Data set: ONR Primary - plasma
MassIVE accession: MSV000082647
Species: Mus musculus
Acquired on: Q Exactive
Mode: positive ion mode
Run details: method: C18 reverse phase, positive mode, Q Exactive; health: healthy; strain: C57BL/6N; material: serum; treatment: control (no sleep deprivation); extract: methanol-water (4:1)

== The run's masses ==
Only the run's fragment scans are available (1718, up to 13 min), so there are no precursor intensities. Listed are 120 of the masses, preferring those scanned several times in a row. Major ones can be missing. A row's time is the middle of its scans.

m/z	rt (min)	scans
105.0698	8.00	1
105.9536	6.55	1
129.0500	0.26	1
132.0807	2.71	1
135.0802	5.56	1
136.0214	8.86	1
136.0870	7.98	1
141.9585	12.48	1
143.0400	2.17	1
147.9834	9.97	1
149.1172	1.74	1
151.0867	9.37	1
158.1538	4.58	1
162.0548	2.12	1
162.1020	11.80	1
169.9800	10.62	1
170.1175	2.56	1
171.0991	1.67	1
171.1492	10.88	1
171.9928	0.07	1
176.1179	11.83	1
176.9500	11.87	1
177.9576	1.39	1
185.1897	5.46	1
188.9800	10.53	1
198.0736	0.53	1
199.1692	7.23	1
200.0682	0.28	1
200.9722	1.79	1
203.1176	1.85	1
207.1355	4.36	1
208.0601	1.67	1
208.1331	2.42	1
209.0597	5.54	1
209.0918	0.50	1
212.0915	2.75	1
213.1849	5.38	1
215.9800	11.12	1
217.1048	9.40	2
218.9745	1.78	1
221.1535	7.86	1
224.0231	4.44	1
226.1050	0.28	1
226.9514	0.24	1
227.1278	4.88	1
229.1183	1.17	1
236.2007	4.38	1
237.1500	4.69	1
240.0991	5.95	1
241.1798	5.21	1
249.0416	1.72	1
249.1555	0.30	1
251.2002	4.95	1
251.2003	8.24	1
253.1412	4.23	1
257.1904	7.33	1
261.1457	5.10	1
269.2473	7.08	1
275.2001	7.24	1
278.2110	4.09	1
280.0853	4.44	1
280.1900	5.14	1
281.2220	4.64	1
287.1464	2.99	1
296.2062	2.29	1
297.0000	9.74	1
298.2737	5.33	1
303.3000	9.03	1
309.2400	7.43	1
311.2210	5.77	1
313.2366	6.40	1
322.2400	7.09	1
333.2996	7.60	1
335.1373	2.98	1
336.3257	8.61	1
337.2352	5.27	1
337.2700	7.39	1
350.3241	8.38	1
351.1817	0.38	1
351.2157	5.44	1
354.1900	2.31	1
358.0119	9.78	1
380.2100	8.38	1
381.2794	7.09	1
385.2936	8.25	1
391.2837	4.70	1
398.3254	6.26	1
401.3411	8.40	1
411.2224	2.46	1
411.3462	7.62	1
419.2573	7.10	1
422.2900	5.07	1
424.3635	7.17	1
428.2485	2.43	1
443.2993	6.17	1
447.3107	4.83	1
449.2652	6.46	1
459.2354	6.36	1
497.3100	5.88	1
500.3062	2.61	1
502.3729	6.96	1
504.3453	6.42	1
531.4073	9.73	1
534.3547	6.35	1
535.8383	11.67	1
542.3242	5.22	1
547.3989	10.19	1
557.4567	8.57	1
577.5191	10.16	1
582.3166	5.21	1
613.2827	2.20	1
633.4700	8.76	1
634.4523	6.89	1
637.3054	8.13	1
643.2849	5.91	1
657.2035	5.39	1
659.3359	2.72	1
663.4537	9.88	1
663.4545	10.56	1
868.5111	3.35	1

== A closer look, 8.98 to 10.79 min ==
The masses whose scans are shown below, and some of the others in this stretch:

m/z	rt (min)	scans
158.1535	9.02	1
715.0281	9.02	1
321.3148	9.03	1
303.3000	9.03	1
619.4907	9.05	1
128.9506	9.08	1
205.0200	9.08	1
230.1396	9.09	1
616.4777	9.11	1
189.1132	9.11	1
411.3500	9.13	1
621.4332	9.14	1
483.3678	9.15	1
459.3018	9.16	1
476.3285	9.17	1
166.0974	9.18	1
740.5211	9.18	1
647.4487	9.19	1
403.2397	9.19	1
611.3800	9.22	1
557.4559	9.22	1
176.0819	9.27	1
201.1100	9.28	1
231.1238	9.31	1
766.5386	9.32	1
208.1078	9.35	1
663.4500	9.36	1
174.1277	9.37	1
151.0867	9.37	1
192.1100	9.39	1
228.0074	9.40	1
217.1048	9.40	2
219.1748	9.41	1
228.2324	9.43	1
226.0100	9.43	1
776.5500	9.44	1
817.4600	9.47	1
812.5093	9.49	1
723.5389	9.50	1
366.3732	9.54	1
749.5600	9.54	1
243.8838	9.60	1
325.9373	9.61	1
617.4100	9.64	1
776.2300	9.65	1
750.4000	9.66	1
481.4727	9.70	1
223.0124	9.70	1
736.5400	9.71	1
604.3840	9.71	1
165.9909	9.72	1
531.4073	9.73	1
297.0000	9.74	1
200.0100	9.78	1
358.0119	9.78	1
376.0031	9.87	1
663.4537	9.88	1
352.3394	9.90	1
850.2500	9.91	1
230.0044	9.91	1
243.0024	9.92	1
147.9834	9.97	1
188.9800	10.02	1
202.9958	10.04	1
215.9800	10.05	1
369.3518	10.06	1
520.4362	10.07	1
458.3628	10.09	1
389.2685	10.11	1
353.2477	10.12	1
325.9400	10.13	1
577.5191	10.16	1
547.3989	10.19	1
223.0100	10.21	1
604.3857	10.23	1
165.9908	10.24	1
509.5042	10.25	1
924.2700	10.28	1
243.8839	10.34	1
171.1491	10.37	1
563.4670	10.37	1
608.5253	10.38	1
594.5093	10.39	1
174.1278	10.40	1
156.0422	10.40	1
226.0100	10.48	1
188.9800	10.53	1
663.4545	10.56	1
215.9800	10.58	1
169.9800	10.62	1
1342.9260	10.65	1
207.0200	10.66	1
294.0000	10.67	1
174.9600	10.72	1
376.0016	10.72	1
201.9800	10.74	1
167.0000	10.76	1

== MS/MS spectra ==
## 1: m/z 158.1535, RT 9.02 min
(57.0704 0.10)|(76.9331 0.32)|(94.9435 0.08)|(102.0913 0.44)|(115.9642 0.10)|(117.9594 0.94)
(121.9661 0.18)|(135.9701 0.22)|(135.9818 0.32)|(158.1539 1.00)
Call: Losses from the precursor: C4H8 to 102.0913. Ion C9H20NO+, likely [M+H]+ of C9H19NO; structure open.

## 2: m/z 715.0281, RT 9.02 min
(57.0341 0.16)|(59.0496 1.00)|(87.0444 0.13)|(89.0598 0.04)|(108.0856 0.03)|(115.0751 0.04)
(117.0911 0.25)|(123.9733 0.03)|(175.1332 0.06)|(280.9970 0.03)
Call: By mass alone: 117.0911 C6H13O2+, 87.0444 C4H7O2+, 59.0496 C3H7O+, 57.0341 C3H5O+. No confident formula. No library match.

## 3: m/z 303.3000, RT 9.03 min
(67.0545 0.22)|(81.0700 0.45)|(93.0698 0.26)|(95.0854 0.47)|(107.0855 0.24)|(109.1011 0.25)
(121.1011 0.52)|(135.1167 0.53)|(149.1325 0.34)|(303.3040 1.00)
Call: By mass alone: 95.0854 C7H11+, 93.0698 C7H9+, 81.0700 C6H9+, 67.0545 C5H7+. Ranked ion formulas (unconfirmed): C17H39N2O2+, score 0.39. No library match.

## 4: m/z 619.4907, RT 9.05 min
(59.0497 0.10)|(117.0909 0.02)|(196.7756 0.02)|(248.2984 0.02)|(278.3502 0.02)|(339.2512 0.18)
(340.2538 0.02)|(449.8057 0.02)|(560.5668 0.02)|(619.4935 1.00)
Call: Tentative composition C36H68NaO6+. This scan alone may not settle the call. (p = 0.87)

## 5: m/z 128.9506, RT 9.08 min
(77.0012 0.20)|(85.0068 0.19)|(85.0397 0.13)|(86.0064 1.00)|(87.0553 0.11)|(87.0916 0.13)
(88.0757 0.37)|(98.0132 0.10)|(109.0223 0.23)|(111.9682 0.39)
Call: No confident formula. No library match.

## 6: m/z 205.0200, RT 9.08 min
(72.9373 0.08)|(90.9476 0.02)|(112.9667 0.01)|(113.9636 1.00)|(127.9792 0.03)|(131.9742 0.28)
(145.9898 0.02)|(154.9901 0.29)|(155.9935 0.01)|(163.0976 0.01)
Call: Likely inorganic or metal-containing ion. (p = 0.80)

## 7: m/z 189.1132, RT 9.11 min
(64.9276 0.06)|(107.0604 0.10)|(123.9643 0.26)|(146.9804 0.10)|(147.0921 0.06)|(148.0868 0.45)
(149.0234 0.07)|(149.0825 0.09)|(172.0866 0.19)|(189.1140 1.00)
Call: Composition C10H13N4+; not identified further. Possibly formed in the source. (p = 1.00)

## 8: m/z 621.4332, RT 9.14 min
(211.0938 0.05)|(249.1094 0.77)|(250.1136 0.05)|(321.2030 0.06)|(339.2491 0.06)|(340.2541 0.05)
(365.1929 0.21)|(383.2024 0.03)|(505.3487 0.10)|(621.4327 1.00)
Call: Ion C34H62NaO8+, likely [M+Na]+ of C34H62O8; structure open. (p = 0.96)

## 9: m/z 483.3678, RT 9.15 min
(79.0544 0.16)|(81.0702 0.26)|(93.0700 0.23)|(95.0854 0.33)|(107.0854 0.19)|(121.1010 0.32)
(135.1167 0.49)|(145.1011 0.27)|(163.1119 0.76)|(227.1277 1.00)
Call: Ion C28H51O6+, likely [M+H]+ of C28H50O6; structure open. (p = 0.95)

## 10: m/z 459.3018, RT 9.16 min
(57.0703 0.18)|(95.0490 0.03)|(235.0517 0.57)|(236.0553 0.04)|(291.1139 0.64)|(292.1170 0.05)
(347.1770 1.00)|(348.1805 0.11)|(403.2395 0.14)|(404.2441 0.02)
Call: Ion C28H44O3P+, likely [M+H]+ of C28H43O3P; structure open. (p = 0.91). Class: Benzene and substituted derivatives.
Chance of each structure for C28H43O3P [M+H]+:
0.31 bis(2,4-ditert-butylphenyl) hydrogen phosphite, CC(C)(C)c1ccc(OP(O)Oc2ccc(C(C)(C)C)cc2C(C)(C)C)c(C(C)(C)C)c1
0.03 bis(3,5-ditert-butylphenyl) hydrogen phosphite, CC(C)(C)c1cc(OP(O)Oc2cc(C(C)(C)C)cc(C(C)(C)C)c2)cc(C(C)(C)C)c1
0.03 bis(3,4-ditert-butylphenyl) hydrogen phosphite, CC(C)(C)c1ccc(OP(O)Oc2ccc(C(C)(C)C)c(C(C)(C)C)c2)cc1C(C)(C)C
0.63 none of these

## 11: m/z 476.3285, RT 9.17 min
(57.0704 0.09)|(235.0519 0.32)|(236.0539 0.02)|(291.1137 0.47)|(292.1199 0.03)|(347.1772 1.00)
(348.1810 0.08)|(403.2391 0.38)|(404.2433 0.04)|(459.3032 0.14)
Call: Comes out with scan 10, and the two masses fit one molecule, C28H43O3P, as [M+H]+ there and [M+NH4]+ here. Losses from the precursor: NH3 to 459.3032. Tentatively bis(2,4-ditert-butylphenyl) hydrogen phosphite, CC(C)(C)c1ccc(OP(O)Oc2ccc(C(C)(C)C)cc2C(C)(C)C)c(C(C)(C)C)c1 (C28H43O3P, [M+NH4]+). (p = 0.59).
Chance of each structure for C28H43O3P [M+NH4]+:
0.59 bis(2,4-ditert-butylphenyl) hydrogen phosphite, CC(C)(C)c1ccc(OP(O)Oc2ccc(C(C)(C)C)cc2C(C)(C)C)c(C(C)(C)C)c1
0.41 none of these

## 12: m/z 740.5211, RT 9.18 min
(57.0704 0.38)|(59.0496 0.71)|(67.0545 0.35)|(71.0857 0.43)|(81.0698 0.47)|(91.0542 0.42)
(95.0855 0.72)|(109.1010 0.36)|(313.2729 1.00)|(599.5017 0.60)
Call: [M+H]+ of PE 36:4, C41H74NO8P (rule-based lipid annotation). Only the total of carbons and double bonds is known.

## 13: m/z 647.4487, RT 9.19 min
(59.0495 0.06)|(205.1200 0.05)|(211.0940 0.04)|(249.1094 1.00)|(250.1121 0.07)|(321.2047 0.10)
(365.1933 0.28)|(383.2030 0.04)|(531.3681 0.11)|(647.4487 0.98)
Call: Ion C36H64NaO8+, likely [M+Na]+ of C36H64O8; structure open. (p = 0.95)

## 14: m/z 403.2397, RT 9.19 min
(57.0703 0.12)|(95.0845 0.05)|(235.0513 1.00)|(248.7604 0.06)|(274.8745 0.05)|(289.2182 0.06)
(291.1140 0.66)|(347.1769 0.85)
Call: Ion C24H36O3P+, likely [M+H]+ of C24H35O3P; structure open. (p = 0.97). Class: Benzene and substituted derivatives.
Chance of each structure for C24H35O3P [M+H]+:
0.12 CC(C)(C)c1ccc(OP(O)Oc2ccc(C(C)(C)C)cc2C(C)(C)C)cc1
0.09 CC(C)(C)c1ccc(OP(O)Oc2ccccc2C(C)(C)C)c(C(C)(C)C)c1
0.04 CCCCOP(Oc1ccc(C(C)(C)C)cc1)Oc1ccc(C(C)(C)C)cc1 (in silico)
0.75 none of these

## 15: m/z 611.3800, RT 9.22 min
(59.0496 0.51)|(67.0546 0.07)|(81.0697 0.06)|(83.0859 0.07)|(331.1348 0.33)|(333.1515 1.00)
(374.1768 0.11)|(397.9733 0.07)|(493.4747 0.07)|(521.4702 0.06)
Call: By mass alone: 83.0859 C6H11+, 81.0697 C6H9+, 67.0546 C5H7+, 59.0496 C3H7O+. No confident formula. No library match.

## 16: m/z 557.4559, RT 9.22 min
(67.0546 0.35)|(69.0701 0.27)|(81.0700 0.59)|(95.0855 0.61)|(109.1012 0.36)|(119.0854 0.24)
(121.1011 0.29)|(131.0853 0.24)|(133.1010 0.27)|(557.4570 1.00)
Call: Composition C36H61O4+; not identified further. (p = 1.00) Class: Fatty Acyls.

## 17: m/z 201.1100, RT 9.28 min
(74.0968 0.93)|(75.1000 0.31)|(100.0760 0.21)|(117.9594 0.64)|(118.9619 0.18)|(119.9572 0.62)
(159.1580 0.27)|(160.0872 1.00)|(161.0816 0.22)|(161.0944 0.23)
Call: No confident formula. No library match.

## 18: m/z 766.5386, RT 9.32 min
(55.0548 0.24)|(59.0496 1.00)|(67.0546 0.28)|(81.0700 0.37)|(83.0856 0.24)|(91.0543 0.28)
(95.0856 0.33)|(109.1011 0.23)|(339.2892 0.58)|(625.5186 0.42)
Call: [M+H]+ of PE 38:5, C43H76NO8P (rule-based lipid annotation).

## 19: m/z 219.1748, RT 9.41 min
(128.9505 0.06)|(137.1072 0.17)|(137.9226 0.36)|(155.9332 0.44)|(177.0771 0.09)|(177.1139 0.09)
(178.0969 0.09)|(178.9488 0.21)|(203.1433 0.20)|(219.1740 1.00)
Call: No confident formula. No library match.

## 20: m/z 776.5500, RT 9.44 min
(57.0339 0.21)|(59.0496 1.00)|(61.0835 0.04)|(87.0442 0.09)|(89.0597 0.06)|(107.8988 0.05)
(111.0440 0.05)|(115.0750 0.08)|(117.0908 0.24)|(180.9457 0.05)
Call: By mass alone: 117.0908 C6H13O2+, 115.0750 C6H11O2+, 87.0442 C4H7O2+, 59.0496 C3H7O+, 57.0339 C3H5O+. No confident formula. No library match.

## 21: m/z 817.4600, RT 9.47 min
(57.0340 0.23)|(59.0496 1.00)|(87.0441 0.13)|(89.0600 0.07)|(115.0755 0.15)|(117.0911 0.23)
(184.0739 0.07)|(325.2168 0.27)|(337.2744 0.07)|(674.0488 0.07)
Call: By mass alone: 117.0911 C6H13O2+, 115.0755 C6H11O2+, 87.0441 C4H7O2+, 59.0496 C3H7O+, 57.0340 C3H5O+. No confident formula. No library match.

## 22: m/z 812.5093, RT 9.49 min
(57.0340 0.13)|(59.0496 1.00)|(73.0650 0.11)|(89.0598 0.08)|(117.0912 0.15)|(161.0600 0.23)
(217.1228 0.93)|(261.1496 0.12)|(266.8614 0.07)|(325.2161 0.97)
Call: Tentatively CC(C)(C)c1cc(C(C)(CC(=O)OCCOC(=O)CC(C)(c2ccc(O)c(C(C)(C)C)c2)c2ccc(O)c(C(C)(C)C)c2)c2ccc(O)c(C(C)(C)C)c2)ccc1O (C50H66O8, [M+NH4]+). (p = 0.65).
Chance of each structure for C50H66O8 [M+NH4]+:
0.65 CC(C)(C)c1cc(C(C)(CC(=O)OCCOC(=O)CC(C)(c2ccc(O)c(C(C)(C)C)c2)c2ccc(O)c(C(C)(C)C)c2)c2ccc(O)c(C(C)(C)C)c2)ccc1O
0.35 none of these

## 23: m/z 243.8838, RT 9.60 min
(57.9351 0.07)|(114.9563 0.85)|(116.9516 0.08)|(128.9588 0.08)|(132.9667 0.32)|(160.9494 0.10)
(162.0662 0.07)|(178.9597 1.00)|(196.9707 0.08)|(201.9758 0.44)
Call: Likely inorganic or metal-containing ion. (p = 0.80)

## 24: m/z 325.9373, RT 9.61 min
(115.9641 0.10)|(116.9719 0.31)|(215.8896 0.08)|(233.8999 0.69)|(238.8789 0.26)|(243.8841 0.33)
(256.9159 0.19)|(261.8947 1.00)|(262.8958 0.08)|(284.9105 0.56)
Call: Likely inorganic or metal-containing ion. (p = 0.80)

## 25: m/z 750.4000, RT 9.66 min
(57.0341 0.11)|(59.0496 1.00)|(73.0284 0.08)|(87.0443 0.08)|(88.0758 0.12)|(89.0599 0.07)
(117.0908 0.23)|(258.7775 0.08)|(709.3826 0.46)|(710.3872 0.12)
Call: By mass alone: 117.0908 C6H13O2+, 88.0758 C4H10NO+, 73.0284 C3H5O2+, 59.0496 C3H7O+, 57.0341 C3H5O+. No confident formula. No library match.

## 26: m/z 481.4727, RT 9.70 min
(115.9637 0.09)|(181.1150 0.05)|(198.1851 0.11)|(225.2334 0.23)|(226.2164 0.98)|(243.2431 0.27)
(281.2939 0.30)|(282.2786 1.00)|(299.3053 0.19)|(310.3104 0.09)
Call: Ion C30H61N2O2+, likely [M+H]+ of C30H60N2O2; structure open. (p = 0.95).
Chance of each structure for C30H60N2O2 [M+H]+:
0.18 CCCCCCCCCCCCCCCC(=O)NCCNC(=O)CCCCCCCCCCC (in silico)
0.82 none of these

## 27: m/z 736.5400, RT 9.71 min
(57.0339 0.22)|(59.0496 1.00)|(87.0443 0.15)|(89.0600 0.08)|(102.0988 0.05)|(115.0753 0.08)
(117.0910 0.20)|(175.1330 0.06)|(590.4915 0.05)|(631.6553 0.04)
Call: By mass alone: 117.0910 C6H13O2+, 89.0600 C4H9O2+, 87.0443 C4H7O2+, 59.0496 C3H7O+, 57.0339 C3H5O+. Ranked ion formulas (unconfirmed): C48H70N3O3+, score 0.33. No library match.

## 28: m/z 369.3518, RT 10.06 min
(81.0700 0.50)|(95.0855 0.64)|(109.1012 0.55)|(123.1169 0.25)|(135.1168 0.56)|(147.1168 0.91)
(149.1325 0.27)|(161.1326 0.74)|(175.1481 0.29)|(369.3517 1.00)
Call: Composition C27H45+; not identified further. (p = 1.00)

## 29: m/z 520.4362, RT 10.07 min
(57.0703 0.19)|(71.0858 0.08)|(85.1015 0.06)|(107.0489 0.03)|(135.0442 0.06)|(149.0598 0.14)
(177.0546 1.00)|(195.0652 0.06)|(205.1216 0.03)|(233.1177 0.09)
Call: Ion C32H58NO4+, likely [M+NH4]+ of C32H54O4; structure open. (p = 0.97)

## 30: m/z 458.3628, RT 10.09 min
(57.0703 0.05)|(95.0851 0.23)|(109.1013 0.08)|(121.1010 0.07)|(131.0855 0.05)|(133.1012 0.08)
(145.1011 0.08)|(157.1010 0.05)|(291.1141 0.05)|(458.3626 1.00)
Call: Composition C29H48NO3+; not identified further. (p = 0.99)

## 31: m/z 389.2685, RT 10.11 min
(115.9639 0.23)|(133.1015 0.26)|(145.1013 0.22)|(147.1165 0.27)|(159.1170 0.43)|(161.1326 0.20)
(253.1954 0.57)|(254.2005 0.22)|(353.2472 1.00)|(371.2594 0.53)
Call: Composition C24H37O4+; not identified further. (p = 1.00)

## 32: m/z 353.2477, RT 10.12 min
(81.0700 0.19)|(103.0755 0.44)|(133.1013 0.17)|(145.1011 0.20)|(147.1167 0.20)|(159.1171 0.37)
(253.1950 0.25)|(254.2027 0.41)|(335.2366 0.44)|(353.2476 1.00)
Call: Composition C24H33O2+; not identified further. (p = 0.99)

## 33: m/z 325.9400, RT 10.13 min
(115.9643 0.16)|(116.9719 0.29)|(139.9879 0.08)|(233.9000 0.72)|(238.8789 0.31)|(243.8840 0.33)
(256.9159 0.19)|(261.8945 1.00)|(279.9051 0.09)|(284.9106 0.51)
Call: Likely inorganic or metal-containing ion. (p = 0.80)

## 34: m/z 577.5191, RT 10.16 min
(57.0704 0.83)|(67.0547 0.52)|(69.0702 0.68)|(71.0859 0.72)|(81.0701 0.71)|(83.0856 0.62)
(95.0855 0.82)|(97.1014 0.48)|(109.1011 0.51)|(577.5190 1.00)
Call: Tentative composition C37H69O4+.

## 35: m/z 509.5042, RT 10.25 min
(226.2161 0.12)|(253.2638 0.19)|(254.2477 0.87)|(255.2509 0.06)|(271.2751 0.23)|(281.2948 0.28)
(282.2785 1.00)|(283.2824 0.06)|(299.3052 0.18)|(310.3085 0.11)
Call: Ion C32H65N2O2+, likely [M+H]+ of C32H64N2O2; structure open. (p = 0.95).
Chance of each structure for C32H64N2O2 [M+H]+:
0.50 N-[2-(tetradecanoylamino)ethyl]hexadecanamide, CCCCCCCCCCCCCCCC(=O)NCCNC(=O)CCCCCCCCCCCCC
0.50 none of these

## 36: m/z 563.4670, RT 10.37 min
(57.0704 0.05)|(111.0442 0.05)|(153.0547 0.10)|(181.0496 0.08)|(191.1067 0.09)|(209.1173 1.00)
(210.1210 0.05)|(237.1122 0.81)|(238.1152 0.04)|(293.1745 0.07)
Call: Composition C35H63O5+; not identified further. (p = 0.98)

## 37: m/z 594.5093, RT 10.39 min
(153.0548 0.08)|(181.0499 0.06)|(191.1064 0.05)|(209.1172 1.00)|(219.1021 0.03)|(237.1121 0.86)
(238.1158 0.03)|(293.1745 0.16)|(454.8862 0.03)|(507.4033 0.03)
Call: Formula only (level 4): C36H64O5, [M+NH4]+.

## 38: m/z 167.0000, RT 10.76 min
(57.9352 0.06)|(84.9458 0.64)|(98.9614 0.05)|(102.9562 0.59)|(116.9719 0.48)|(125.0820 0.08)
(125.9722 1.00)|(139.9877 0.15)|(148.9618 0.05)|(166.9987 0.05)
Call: Likely inorganic or metal-containing ion. (p = 0.80)

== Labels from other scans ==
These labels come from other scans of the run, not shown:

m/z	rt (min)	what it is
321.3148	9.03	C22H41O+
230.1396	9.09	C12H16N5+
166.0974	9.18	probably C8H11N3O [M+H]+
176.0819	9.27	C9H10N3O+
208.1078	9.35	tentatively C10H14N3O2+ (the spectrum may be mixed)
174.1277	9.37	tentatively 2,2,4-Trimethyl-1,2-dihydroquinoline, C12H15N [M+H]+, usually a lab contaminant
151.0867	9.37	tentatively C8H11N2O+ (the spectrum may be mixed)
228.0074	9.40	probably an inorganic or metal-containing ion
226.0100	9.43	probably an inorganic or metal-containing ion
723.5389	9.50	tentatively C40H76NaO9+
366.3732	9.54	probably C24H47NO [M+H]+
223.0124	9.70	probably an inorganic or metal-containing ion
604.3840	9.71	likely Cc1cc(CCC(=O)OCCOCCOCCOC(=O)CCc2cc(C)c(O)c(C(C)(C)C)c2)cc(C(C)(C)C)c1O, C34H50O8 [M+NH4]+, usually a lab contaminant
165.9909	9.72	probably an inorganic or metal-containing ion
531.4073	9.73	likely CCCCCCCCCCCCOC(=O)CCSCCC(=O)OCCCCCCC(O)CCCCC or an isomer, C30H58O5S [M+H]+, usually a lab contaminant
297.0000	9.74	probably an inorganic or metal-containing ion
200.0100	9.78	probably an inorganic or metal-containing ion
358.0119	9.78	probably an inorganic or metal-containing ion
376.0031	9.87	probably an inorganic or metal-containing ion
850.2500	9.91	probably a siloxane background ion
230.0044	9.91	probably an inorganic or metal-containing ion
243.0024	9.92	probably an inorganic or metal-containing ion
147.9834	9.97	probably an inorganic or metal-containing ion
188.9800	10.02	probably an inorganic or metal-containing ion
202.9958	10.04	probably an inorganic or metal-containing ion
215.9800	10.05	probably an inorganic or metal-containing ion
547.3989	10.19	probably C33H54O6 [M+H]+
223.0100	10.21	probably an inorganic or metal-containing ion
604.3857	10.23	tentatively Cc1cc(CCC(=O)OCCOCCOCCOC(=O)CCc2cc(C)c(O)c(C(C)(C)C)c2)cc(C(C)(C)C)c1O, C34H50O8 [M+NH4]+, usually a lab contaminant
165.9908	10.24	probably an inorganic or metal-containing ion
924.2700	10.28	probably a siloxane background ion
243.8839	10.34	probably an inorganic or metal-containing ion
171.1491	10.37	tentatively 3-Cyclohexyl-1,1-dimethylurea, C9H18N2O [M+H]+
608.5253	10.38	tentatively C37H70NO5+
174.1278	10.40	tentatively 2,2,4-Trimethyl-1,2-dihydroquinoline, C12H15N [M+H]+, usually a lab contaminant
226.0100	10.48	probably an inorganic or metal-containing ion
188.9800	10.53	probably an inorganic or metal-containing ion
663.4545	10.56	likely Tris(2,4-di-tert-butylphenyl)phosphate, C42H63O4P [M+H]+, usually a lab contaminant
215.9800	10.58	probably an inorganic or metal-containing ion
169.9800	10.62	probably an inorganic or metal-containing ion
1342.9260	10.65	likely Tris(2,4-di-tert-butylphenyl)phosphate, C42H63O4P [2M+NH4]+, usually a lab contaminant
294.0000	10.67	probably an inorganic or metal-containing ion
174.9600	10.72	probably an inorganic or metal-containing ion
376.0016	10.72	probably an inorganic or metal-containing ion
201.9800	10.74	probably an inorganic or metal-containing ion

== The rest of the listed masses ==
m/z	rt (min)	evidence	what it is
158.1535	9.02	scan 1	probably C9H19NO [M+H]+
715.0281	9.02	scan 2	no label
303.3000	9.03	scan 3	no label
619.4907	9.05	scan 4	tentatively C36H68NaO6+
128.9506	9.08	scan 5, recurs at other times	no label (perhaps background, or a peak's tail)
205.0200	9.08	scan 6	probably an inorganic or metal-containing ion
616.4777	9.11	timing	probably [M+NH4]+ of the molecule that gives 621.4332 (C34H62O8)
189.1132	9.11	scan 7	C10H13N4+
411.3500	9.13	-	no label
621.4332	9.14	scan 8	probably C34H62O8 [M+Na]+
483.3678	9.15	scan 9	probably C28H50O6 [M+H]+
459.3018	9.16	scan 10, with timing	probably [M+H]+ of the molecule that gives 476.3285 (C28H43O3P), usually a lab contaminant
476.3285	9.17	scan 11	tentatively bis(2,4-ditert-butylphenyl) hydrogen phosphite, C28H43O3P [M+NH4]+, usually a lab contaminant
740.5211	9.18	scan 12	PE 36:4, C41H74NO8P [M+H]+
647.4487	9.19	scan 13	probably C36H64O8 [M+Na]+
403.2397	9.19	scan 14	probably C24H35O3P [M+H]+
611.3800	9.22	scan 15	no label
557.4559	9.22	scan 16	C36H61O4+
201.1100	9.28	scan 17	no label
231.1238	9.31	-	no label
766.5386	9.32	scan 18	PE 38:5, C43H76NO8P [M+H]+
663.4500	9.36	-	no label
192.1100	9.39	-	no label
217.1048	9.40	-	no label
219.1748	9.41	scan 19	no label
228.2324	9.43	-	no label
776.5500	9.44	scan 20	no label
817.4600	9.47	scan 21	no label
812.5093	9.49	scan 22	tentatively CC(C)(C)c1cc(C(C)(CC(=O)OCCOC(=O)CC(C)(c2ccc(O)c(C(C)(C)C)c2)c2ccc(O)c(C(C)(C)C)c2)c2ccc(O)c(C(C)(C)C)c2)ccc1O, C50H66O8 [M+NH4]+, usually a lab contaminant
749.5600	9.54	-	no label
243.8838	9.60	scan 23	probably an inorganic or metal-containing ion
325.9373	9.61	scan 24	probably an inorganic or metal-containing ion
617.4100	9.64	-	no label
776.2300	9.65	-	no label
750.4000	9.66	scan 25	no label
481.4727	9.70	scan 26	probably C30H60N2O2 [M+H]+
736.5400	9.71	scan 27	no label
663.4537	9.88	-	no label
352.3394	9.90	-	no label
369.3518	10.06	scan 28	C27H45+
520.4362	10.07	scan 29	probably C32H54O4 [M+NH4]+
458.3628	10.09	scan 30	C29H48NO3+
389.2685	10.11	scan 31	C24H37O4+
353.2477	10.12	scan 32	C24H33O2+
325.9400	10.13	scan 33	probably an inorganic or metal-containing ion
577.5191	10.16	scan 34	tentatively C37H69O4+
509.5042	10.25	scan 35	probably C32H64N2O2 [M+H]+
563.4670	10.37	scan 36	C35H63O5+
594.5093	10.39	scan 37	probably C36H64O5 [M+NH4]+
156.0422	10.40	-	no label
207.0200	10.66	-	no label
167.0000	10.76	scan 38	probably an inorganic or metal-containing ion

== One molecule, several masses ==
- At 9.14 min, 2 masses probably come from one molecule, C34H62O8: 621.4332 [M+Na]+ and 616.4777 [M+NH4]+.
- At 9.17 min, 2 masses probably come from one molecule, tentatively bis(2,4-ditert-butylphenyl) hydrogen phosphite (C28H43O3P), usually a lab contaminant: 476.3285 [M+NH4]+ and 459.3018 [M+H]+.